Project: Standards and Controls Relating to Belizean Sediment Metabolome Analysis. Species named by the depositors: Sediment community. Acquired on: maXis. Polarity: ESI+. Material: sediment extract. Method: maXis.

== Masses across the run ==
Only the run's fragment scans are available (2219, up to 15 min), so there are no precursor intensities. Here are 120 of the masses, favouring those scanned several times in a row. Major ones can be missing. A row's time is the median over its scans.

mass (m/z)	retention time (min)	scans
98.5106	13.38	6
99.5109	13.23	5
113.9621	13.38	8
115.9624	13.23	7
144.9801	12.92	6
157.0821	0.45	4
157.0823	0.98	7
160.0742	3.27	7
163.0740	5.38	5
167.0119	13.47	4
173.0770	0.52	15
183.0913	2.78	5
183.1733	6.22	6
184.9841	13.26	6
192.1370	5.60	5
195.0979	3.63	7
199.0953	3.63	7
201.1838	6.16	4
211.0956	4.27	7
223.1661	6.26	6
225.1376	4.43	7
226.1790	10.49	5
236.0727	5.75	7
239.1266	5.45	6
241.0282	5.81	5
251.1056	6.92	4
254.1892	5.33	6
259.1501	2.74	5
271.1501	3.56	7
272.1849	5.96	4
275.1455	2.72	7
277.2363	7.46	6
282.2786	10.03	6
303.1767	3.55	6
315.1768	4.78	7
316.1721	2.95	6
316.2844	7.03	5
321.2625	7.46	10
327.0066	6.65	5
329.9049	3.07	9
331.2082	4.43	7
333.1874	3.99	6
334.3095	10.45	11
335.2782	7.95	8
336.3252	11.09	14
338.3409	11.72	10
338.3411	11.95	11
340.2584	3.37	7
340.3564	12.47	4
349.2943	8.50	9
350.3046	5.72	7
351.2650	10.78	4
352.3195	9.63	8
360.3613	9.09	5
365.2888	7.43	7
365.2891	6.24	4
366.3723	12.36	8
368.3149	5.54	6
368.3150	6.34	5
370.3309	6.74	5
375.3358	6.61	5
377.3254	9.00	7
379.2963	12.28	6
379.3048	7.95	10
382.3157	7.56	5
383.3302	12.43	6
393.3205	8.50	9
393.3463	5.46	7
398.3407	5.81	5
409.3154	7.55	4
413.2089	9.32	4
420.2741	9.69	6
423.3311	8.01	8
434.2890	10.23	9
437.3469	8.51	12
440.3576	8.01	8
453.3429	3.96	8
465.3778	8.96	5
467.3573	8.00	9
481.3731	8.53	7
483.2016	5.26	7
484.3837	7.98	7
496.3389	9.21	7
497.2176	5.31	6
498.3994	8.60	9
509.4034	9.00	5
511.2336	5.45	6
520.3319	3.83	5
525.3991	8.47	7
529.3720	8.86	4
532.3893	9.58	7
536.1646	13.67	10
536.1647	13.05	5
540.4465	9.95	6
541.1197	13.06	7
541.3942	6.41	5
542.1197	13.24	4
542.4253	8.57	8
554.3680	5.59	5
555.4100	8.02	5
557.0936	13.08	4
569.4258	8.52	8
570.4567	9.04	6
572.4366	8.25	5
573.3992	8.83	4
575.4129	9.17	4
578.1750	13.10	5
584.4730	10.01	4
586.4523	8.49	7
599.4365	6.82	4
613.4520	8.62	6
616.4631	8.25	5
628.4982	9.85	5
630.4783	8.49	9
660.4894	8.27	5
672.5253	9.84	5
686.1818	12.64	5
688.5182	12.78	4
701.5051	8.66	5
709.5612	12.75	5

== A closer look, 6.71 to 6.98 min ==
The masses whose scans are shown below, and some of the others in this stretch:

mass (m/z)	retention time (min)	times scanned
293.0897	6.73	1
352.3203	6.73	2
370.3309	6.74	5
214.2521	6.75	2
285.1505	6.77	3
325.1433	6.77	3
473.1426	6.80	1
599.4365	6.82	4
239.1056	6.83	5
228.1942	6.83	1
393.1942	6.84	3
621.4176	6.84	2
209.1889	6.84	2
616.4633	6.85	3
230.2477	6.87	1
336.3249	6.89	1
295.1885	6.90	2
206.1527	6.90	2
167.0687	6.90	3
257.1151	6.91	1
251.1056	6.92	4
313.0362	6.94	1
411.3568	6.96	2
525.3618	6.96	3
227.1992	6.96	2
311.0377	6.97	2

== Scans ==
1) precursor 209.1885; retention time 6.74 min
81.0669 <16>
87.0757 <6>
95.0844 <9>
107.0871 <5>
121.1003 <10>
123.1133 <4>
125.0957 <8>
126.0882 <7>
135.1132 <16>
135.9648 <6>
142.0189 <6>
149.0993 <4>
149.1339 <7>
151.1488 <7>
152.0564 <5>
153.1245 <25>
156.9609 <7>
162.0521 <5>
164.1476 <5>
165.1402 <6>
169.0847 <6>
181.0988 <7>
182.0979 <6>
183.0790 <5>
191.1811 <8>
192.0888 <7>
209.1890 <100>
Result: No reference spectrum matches. No formula scored well. Neutral losses: C4H8 to 153.1245. By mass alone: 125.0957 C8H13O+, 121.1003 C9H13+, 95.0844 C7H11+.

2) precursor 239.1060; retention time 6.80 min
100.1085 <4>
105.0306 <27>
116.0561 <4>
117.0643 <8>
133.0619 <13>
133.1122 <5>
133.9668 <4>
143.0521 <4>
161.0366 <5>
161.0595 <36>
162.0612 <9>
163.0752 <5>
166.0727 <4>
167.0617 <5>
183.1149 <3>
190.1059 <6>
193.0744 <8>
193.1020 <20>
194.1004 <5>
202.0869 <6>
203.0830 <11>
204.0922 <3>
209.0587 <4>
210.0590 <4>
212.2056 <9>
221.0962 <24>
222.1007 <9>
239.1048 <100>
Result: C16H15O2+; most likely C16H14O2 as [M+H]+. No structure assigned.

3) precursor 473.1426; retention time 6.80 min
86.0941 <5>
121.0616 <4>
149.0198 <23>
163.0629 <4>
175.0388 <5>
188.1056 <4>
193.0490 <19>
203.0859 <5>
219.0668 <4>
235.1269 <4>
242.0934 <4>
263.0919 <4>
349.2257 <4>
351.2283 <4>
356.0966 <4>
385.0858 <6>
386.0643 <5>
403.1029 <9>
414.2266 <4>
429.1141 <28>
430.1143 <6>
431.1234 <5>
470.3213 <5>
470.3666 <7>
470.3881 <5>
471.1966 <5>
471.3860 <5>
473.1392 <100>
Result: Tentative composition C24H25O10+. A better scan would help confirm this.

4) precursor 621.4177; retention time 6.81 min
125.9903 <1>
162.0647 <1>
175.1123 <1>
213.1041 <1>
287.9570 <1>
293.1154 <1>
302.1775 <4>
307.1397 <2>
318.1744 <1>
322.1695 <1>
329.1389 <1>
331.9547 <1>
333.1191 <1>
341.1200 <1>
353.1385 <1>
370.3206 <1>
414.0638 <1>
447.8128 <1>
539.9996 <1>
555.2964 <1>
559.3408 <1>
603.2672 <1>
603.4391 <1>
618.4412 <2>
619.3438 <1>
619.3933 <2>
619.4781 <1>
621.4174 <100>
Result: Composition C30H62NaO11+; not identified further. Another ion of the same compound would help confirm this.

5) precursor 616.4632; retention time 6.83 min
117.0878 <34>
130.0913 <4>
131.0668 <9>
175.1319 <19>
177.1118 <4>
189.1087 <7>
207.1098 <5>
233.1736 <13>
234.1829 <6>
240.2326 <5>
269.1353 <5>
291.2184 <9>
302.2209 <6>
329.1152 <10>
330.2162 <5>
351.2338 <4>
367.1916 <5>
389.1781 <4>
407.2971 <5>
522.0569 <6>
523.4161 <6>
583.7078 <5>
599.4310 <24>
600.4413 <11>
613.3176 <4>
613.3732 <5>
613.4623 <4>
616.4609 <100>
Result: Tentative composition C30H66NO11+. Another ion of the same compound would help confirm this.

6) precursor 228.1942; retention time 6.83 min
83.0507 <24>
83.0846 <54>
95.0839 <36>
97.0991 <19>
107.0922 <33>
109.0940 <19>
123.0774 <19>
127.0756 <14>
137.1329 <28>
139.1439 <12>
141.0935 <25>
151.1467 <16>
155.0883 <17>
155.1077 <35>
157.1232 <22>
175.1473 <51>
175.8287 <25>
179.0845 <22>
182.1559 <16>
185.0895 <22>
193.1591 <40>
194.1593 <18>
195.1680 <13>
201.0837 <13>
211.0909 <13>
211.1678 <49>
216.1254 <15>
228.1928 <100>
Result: Tentative composition C13H26NO2+. This spectrum alone may not be enough to confirm it.

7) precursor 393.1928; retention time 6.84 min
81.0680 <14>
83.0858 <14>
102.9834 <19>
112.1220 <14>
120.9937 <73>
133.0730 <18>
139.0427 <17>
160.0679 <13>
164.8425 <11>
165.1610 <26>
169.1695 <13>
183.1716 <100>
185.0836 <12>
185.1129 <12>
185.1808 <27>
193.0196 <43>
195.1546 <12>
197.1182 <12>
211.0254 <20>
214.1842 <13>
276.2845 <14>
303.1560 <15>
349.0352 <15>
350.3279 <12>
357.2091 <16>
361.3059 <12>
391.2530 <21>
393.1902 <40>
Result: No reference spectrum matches. No formula scored well. By mass alone: 169.1695 C10H21N2+.

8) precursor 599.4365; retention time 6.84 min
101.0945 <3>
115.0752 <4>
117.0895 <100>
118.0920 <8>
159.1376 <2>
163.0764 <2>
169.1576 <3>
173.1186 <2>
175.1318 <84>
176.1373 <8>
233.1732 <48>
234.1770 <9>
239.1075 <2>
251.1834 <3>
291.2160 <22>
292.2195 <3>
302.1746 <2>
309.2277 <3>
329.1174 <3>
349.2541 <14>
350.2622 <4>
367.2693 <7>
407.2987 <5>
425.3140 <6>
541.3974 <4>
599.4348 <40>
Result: [M+H]+ of C30H62O11: PPG (10), CC(O)COC(C)COC(C)COC(C)COC(C)COC(C)COC(C)COC(C)COC(C)COC(C)CO, or an isomer much like it. Estimated probability 0.95. Likely class: Organooxygen compounds.
Ranked candidates for C30H62O11 [M+H]+: PPG (10), CC(O)COC(C)COC(C)COC(C)COC(C)COC(C)COC(C)COC(C)COC(C)COC(C)CO 43% | CC(O)COC(C)COC(C)COC(C)COC(C)COCC(C)OCC(C)OCC(C)OCC(C)OCC(C)O 13% | not listed 44%
Fragment ions: m/z 115.0752 C6H11O2+ | m/z 117.0895 C6H13O2+ | m/z 175.1318 C9H19O3+ | m/z 233.1732 C12H25O4+ | m/z 407.2987 C21H43O7+ | m/z 599.4348 precursor

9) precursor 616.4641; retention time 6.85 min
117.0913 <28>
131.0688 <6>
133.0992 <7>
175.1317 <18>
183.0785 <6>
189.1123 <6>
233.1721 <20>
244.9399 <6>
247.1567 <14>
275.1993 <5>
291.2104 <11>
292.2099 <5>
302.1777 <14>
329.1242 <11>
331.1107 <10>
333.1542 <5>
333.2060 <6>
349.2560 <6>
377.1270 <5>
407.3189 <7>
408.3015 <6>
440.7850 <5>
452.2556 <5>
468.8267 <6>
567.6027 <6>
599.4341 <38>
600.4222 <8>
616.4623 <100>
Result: Appears at about the same time as scan 8, and the two masses fit one molecule, C30H62O11, as [M+H]+ there and [M+NH4]+ here. From this scan alone: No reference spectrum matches. No formula scored well. Neutral losses: NH3 to 599.4341.

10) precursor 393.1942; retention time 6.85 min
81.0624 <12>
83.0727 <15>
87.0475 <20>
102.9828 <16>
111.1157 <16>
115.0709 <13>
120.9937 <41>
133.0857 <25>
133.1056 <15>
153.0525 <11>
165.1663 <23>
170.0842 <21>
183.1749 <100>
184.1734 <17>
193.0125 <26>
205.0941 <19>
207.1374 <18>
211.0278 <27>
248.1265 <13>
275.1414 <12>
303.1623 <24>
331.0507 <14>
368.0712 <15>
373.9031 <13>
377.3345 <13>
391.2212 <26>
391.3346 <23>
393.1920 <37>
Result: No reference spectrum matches. No formula scored well. By mass alone: 133.0857 C6H13O3+, 111.1157 C8H15+.

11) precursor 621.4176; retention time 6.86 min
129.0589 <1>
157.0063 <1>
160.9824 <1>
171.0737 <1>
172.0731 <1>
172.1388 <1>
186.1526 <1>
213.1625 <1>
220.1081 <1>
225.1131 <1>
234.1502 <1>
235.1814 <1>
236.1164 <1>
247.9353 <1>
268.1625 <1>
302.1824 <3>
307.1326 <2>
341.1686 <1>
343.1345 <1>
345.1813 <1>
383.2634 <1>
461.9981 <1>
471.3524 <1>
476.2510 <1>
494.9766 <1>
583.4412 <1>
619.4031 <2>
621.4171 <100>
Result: Elutes with scan 8, and together they fit one molecule, C30H62O11, as [M+H]+ there and [M+Na]+ here. The ion is then C30H62NaO11+.

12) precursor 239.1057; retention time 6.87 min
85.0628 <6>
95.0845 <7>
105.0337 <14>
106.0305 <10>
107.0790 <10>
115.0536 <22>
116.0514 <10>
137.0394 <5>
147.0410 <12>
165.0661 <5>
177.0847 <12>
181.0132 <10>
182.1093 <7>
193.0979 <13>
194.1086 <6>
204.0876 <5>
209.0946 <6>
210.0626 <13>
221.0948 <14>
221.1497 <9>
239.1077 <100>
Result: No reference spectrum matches. No formula scored well. Neutral losses: H2O to 221.0948, CH2O to 209.0946. By mass alone: 115.0536 C9H7+.

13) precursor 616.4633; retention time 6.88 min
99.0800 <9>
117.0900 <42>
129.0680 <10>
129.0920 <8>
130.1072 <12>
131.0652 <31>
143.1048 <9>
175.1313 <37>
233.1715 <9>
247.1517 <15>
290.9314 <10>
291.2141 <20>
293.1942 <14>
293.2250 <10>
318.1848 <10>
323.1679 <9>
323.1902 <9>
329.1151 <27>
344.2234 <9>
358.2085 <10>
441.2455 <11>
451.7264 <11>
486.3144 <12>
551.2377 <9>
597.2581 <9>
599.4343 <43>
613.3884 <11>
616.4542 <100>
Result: Elutes with scan 8, and together they fit one molecule, C30H62O11, as [M+H]+ there and [M+NH4]+ here. From this scan alone: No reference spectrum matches. No formula scored well. Neutral losses: NH3 to 599.4343. By mass alone: 117.0900 C6H13O2+, 99.0800 C6H11O+.

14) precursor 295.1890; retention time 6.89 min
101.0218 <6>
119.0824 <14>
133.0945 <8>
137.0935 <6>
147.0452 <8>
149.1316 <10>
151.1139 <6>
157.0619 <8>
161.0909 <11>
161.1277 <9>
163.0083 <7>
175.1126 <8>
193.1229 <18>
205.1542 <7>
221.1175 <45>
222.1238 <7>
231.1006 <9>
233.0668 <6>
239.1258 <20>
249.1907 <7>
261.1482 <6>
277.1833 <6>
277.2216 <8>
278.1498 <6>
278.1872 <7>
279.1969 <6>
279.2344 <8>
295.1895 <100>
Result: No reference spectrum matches. No formula scored well. Neutral losses: C4H8 to 239.1258, C6H10O4 to 149.1316. By mass alone: 161.1277 C7H17N2O2+, 149.1316 C11H17+.

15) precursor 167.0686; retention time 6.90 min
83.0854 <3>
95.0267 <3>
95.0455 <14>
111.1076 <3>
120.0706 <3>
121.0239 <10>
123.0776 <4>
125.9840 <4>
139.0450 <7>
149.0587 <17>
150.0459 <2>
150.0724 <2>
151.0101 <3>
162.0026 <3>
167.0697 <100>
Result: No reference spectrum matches. No formula scored well. Neutral losses: CO2 to 123.0776. By mass alone: 83.0854 C6H11+.

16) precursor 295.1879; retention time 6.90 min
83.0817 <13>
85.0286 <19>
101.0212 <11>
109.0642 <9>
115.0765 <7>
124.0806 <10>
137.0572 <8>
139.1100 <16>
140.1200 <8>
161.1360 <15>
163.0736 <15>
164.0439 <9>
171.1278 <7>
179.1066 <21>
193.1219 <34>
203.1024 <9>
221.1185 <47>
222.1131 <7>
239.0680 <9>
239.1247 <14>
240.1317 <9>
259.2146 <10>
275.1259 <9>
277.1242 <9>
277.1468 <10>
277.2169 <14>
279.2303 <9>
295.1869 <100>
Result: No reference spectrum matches. No formula scored well. Neutral losses: C4H8 to 239.1247. By mass alone: 109.0642 C7H9O+.

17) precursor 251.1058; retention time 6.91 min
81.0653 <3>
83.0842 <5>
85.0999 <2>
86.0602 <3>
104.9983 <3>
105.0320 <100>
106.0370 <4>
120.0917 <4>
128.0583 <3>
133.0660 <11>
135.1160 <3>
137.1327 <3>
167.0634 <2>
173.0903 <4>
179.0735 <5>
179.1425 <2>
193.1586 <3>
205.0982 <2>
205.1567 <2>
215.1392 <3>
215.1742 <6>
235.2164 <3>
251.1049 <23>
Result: Tentative composition C17H15O2+. Estimated probability 0.62.
Fragment ions: m/z 105.0320 C7H5O+ | m/z 251.1049 precursor

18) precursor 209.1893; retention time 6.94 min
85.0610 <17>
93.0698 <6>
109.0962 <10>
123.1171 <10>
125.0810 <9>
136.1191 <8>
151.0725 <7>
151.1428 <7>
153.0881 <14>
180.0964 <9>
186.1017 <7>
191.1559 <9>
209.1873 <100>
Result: Composition C14H25O+; not identified further. Another ion of the same compound would help confirm this.

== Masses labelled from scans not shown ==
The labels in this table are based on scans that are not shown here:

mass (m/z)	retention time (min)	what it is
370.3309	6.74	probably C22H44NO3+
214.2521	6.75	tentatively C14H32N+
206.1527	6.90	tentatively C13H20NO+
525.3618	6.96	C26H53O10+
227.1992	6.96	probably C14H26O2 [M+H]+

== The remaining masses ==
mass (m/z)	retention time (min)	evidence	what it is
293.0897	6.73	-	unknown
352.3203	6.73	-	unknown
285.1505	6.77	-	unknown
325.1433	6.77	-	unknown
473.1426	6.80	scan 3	tentatively C24H25O10+
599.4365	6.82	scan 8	PPG (10) or an isomer, C30H62O11 [M+H]+, usually a lab contaminant
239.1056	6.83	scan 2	probably C16H14O2 [M+H]+
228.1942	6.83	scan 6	tentatively C13H26NO2+
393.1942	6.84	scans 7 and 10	unknown
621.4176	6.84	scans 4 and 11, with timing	probably [M+Na]+ of the molecule that gives 599.4365 (PPG (10) or an isomer), usually a lab contaminant
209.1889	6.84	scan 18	probably C14H25O+
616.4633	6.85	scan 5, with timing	probably [M+NH4]+ of the molecule that gives 599.4365 (PPG (10) or an isomer), usually a lab contaminant
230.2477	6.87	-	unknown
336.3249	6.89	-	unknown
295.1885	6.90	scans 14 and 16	unknown
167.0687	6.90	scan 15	unknown
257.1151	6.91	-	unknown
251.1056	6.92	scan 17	tentatively C17H15O2+
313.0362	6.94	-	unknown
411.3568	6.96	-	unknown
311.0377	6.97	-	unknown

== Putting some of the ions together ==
- At 6.82 min, 3 masses probably come from one molecule, PPG (10) or an isomer (C30H62O11), usually a lab contaminant: 599.4365 [M+H]+, 621.4176 [M+Na]+ and 616.4633 [M+NH4]+.